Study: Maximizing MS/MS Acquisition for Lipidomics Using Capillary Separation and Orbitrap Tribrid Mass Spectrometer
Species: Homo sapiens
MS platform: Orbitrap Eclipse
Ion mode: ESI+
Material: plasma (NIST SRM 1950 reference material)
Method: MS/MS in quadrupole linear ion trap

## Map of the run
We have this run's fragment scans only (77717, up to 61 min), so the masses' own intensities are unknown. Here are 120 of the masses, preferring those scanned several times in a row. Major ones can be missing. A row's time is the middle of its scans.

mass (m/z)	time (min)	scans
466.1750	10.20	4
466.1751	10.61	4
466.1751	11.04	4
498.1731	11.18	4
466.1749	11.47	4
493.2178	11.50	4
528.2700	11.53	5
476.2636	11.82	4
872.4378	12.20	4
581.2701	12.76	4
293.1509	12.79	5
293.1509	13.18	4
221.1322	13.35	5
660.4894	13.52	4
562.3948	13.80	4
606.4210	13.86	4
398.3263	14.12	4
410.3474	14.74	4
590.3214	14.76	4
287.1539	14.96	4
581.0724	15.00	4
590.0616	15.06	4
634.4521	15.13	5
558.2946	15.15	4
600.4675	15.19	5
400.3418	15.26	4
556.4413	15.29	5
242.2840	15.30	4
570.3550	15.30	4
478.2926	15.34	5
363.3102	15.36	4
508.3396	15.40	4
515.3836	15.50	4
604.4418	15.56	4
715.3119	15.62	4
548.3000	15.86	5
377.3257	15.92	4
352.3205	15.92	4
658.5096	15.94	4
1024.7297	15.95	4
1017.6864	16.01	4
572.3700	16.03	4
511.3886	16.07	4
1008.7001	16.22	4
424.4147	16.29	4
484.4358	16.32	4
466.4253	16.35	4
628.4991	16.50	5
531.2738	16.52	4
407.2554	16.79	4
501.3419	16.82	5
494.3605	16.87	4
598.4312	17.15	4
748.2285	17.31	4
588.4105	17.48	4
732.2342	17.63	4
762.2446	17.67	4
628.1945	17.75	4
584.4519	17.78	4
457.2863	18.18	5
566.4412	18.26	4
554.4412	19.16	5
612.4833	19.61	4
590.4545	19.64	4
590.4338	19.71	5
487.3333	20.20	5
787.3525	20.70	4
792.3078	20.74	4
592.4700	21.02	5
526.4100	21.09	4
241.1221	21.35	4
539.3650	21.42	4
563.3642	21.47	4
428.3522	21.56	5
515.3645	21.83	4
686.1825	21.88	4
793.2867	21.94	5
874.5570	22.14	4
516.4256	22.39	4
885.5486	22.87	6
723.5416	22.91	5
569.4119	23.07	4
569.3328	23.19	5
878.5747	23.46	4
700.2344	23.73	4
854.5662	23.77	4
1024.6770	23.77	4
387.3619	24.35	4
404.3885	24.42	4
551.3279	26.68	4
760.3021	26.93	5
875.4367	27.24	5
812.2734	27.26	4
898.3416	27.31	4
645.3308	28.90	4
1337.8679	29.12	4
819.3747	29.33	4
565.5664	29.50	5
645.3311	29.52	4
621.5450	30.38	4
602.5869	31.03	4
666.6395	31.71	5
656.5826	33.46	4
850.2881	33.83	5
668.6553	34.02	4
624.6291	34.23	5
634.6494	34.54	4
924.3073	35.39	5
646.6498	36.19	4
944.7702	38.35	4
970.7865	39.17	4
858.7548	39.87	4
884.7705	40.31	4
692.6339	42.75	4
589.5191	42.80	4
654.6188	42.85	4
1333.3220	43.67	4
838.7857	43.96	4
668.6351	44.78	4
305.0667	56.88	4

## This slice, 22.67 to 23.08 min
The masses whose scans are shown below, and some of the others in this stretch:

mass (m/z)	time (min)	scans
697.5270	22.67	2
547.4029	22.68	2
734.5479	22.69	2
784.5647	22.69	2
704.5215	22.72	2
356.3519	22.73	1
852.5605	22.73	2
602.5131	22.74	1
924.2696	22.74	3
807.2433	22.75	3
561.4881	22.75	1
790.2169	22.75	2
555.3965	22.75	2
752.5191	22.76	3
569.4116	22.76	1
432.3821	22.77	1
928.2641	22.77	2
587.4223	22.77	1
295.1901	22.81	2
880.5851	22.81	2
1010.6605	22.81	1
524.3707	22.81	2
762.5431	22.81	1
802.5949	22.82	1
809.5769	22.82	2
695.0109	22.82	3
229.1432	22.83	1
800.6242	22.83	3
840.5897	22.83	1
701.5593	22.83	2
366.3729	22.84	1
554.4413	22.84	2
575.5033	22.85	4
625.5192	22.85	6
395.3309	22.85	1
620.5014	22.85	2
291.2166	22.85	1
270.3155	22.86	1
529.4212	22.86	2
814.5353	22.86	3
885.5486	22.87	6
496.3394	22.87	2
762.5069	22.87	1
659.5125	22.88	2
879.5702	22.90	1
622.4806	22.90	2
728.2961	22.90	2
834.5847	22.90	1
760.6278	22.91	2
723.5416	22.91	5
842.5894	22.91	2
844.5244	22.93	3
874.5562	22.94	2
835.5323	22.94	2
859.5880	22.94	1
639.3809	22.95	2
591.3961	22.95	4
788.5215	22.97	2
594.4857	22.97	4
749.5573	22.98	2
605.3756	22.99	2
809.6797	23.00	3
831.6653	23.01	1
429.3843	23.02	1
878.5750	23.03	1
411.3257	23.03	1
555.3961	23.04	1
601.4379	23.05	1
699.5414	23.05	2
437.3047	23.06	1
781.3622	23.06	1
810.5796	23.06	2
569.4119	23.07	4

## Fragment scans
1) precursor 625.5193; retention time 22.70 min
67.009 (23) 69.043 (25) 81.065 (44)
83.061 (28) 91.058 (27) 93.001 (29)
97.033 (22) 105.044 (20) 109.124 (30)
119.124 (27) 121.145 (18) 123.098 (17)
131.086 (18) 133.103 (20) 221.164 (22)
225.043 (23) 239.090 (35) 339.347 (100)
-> Ion formula C41H69O4+; adduct and structure open. This scan alone may not settle the call. Much of the strong signal is not assigned to this ion.

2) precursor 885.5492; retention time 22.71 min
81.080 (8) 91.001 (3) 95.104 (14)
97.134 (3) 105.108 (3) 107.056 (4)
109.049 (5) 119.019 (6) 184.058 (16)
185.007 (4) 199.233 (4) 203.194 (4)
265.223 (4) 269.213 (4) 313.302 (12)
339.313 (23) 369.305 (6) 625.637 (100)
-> Ion formula C47H82O13P+; adduct and structure open. This scan alone may not settle the call. Much of the strong signal is not assigned to this ion.

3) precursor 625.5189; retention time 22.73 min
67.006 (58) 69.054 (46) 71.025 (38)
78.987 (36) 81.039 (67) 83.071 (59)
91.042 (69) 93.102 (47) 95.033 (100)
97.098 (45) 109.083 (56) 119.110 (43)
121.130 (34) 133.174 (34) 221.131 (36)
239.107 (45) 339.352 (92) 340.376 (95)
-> Ion formula C41H69O4+; adduct and structure open. This scan alone may not settle the call. Much of the strong signal is not assigned to this ion.

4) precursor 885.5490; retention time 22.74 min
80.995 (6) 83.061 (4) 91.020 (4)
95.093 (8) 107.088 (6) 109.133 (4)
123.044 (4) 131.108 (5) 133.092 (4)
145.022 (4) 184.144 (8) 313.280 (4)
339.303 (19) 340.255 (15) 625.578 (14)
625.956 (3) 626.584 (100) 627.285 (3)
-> Likely formula C47H81O13P ([M+H]+, ion C47H82O13P+). (p = 0.92). Likely class: Glycerophospholipids. This scan alone may not settle the call.
Fragment ions: 339.303: C25H39+

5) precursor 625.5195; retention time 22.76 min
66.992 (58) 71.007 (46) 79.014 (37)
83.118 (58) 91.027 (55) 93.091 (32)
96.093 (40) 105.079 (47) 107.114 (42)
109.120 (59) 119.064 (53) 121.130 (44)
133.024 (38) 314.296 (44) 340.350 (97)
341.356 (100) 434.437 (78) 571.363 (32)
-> Ion formula C41H69O4+; adduct and structure open. This scan alone may not settle the call. Much of the strong signal is not assigned to this ion.

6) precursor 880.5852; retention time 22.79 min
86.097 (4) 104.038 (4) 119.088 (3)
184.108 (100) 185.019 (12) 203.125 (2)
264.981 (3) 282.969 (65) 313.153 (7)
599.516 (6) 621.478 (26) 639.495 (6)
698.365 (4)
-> Ion formula probably C52H83NO8P+. (p = 0.86) Likely class: Glycerophospholipids. This scan alone may not settle the call.

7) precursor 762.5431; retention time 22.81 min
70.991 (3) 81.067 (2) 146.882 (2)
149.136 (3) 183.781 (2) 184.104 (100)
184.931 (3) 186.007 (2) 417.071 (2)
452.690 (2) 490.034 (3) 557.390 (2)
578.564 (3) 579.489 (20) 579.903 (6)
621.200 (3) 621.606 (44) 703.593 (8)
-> Ion formula probably C44H77NO7P+. This ion alone may not settle the call. Much of the strong signal is not assigned to this ion.

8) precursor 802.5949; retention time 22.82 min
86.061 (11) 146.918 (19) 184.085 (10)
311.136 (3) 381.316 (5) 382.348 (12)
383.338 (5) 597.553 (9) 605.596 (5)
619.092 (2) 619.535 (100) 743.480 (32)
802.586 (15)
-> Ion formula probably C44H85NO9P+. This ion alone may not settle the call. (p = 0.63)

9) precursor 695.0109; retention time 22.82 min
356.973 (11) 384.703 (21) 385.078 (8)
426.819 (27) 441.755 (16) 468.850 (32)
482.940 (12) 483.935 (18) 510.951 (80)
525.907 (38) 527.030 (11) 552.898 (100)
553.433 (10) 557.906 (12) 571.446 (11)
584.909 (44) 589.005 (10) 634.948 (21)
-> Likely inorganic or metal-containing ion. (p = 0.65)

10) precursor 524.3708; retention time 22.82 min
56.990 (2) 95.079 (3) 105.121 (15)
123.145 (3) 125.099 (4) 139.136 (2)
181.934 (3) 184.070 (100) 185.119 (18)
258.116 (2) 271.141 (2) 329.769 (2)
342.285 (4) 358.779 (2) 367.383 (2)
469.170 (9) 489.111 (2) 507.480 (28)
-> Ion formula C26H55NO7P+; adduct and structure open.

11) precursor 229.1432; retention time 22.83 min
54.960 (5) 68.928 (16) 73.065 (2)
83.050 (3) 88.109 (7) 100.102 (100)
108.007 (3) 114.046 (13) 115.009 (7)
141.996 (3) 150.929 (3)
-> Ion formula probably C12H21O4+. This ion alone may not settle the call. Much of the strong signal is not assigned to this ion.

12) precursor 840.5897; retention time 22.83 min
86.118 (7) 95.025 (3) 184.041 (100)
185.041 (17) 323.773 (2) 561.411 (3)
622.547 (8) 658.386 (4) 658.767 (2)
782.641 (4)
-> Ion formula probably C50H83NO7P+.

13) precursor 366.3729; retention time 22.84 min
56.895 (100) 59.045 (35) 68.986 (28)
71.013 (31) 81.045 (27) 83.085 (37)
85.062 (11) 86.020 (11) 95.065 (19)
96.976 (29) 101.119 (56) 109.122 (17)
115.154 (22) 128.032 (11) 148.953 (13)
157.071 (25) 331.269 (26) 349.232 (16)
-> Ion formula probably C24H48NO+.

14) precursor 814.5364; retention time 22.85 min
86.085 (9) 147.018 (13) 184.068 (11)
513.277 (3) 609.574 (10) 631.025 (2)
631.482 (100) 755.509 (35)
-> Likely formula C45H78NO8P ([M+Na]+, ion C45H78NNaO8P+). (p = 0.92). Likely class: Glycerophospholipids. This scan alone may not settle the call.
Fragment ions: 147.018: C3H9NaO3P+

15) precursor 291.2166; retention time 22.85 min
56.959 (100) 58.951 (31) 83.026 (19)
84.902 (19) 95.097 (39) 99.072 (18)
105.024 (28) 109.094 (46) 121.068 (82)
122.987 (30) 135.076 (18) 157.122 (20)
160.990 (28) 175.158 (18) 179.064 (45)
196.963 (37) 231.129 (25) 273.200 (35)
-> Not annotated.

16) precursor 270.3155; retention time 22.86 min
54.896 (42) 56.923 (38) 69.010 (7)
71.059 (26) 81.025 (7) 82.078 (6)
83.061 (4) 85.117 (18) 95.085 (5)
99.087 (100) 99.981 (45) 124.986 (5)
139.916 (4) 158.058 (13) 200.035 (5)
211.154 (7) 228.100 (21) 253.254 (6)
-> Ion formula probably C18H40N+. Much of the strong signal is not assigned to this ion.

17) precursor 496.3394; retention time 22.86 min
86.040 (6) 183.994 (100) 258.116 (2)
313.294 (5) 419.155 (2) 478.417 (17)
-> Ion formula probably C24H51NO7P+. This scan alone may not settle the call.

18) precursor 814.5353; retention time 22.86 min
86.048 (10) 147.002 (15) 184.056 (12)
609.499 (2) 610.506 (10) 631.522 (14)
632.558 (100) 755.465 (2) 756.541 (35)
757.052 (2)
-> Ion formula C45H78NNaO8P+; adduct and structure open. This scan alone may not settle the call.

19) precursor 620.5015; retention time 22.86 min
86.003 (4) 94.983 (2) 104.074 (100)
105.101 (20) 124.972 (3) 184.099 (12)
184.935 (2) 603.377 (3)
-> Ion formula probably C34H71NO6P+. (p = 0.78)

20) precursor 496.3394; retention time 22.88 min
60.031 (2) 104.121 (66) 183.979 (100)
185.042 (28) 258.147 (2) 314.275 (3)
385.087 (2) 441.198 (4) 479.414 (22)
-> Ion formula probably C24H51NO7P+. Much of the strong signal is not assigned to this ion.

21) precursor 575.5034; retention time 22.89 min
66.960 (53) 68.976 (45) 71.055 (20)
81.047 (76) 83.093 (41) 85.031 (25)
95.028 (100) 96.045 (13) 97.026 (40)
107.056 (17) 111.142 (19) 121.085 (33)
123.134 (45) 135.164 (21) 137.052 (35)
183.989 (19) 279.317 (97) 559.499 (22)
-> Ion formula C37H67O4+; adduct and structure open. This scan alone may not settle the call. Much of the strong signal is not assigned to this ion.

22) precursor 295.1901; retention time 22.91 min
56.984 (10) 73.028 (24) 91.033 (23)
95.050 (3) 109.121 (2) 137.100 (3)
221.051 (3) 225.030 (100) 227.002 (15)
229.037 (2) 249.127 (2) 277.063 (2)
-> Ion formula probably C17H27O4+. This ion alone may not settle the call. Much of the strong signal is not assigned to this ion.

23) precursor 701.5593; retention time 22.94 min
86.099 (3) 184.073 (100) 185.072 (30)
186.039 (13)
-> sphingomyelin; SM 34:2;O2; C39H77N2O6P; [M+H]+. Only the total of carbons and double bonds is known.
Fragment ions: 184.073: C5H15NO4P+

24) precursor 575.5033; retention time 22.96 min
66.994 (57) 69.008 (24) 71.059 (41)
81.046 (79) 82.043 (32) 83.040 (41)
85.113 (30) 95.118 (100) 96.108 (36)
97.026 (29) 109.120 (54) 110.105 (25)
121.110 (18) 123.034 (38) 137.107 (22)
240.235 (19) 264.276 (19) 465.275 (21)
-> Ion formula C37H67O4+; adduct and structure open. This scan alone may not settle the call. Much of the strong signal is not assigned to this ion.

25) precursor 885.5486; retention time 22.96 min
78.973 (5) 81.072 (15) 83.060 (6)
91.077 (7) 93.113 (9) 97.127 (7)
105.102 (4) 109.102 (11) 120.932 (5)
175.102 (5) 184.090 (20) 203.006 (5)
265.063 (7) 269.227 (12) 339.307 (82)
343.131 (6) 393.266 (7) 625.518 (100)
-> Probably PI 38:5, C47H81O13P, as [M+H]+.

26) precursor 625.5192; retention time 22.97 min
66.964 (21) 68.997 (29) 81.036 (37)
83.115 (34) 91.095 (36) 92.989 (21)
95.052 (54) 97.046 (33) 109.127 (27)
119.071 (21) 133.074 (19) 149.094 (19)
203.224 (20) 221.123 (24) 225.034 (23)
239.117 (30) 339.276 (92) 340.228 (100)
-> Ion formula C41H69O4+; adduct and structure open. This scan alone may not settle the call. Much of the strong signal is not assigned to this ion.

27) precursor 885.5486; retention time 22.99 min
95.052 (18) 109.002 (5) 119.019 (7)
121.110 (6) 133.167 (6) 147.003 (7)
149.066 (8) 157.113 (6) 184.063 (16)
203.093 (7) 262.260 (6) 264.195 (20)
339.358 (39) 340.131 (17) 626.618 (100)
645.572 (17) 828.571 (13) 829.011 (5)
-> Ion formula probably C47H82O13P+. This scan alone may not settle the call. Much of the strong signal is not assigned to this ion.

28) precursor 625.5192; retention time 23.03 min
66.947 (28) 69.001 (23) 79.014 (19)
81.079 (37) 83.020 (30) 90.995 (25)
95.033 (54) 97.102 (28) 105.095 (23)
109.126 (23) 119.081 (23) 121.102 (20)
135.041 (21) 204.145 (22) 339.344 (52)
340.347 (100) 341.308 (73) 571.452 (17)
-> Ion formula C41H69O4+; adduct and structure open. This scan alone may not settle the call. Much of the strong signal is not assigned to this ion.

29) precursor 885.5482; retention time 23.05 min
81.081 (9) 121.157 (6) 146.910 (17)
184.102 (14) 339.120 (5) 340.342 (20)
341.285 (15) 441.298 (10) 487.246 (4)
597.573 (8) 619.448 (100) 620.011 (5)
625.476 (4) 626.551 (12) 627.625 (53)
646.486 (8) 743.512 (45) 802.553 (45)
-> Ion formula probably C47H82O13P+. This scan alone may not settle the call.

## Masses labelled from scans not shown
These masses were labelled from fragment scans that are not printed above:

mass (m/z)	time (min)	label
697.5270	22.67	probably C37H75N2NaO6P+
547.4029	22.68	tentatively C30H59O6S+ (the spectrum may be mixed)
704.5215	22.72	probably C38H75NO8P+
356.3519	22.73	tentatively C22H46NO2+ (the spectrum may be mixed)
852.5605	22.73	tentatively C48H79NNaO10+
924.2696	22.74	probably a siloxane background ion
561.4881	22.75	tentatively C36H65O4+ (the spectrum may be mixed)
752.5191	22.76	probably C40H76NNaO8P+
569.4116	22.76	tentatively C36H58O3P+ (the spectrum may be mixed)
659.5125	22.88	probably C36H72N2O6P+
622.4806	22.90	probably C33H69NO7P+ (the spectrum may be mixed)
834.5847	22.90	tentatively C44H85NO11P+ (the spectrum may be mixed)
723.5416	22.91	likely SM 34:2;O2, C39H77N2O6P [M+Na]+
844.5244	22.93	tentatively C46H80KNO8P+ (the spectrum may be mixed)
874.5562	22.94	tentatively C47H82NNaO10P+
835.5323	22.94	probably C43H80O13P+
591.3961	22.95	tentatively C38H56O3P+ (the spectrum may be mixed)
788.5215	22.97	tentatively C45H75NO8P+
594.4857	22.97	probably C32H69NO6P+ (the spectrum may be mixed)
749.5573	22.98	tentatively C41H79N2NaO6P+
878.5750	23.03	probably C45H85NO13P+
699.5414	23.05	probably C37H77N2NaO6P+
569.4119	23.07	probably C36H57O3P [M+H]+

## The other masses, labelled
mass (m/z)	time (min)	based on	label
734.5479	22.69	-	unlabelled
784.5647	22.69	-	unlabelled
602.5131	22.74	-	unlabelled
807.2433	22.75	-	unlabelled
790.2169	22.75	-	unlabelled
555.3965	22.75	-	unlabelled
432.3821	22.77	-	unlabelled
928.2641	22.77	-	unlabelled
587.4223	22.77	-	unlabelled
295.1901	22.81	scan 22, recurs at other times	tentatively C17H27O4+ (the spectrum may be mixed) (perhaps background, or a peak's tail)
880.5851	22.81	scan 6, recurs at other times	tentatively C52H83NO8P+ (perhaps background, or a peak's tail)
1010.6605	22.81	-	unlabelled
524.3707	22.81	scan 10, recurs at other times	probably C26H55NO7P+ (perhaps background, or a peak's tail)
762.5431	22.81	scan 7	tentatively C44H77NO7P+ (the spectrum may be mixed)
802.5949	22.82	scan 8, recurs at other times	tentatively C44H85NO9P+ (perhaps background, or a peak's tail)
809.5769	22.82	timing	probably [M+NH4]+ of the molecule that gives 814.5353 (C45H78NO8P)
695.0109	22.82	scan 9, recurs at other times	probably an inorganic or metal-containing ion (perhaps background, or a peak's tail)
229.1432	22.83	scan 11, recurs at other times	tentatively C12H21O4+ (the spectrum may be mixed) (perhaps background, or a peak's tail)
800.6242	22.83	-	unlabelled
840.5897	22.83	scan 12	tentatively C50H83NO7P+
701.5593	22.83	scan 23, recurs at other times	SM 34:2;O2, C39H77N2O6P [M+H]+ (perhaps background, or a peak's tail)
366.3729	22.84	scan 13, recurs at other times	tentatively C24H48NO+ (perhaps background, or a peak's tail)
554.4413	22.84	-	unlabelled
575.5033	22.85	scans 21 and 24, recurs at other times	probably C37H67O4+ (the spectrum may be mixed) (perhaps background, or a peak's tail)
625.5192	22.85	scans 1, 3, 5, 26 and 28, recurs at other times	probably C41H69O4+ (the spectrum may be mixed) (perhaps background, or a peak's tail)
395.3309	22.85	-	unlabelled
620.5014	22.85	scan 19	tentatively C34H71NO6P+
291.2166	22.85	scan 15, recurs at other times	unlabelled (perhaps background, or a peak's tail)
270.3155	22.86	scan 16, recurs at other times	tentatively C18H40N+ (the spectrum may be mixed) (perhaps background, or a peak's tail)
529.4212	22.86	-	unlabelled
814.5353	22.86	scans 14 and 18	probably C45H78NO8P [M+Na]+
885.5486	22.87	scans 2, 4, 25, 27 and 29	likely PI 38:5, C47H81O13P [M+H]+
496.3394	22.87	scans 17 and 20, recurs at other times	tentatively C24H51NO7P+ (perhaps background, or a peak's tail)
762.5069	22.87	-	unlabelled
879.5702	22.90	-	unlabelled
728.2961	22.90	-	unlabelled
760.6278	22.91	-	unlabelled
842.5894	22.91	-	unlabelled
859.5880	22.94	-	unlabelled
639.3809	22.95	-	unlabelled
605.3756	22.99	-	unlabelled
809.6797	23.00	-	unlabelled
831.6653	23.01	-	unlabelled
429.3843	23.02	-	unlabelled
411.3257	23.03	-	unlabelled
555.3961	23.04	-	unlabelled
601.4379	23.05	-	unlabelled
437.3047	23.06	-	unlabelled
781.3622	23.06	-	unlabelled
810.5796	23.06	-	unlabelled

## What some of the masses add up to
- At 22.86 min, 2 masses probably come from one molecule, C45H78NO8P: 814.5353 [M+Na]+ and 809.5769 [M+NH4]+.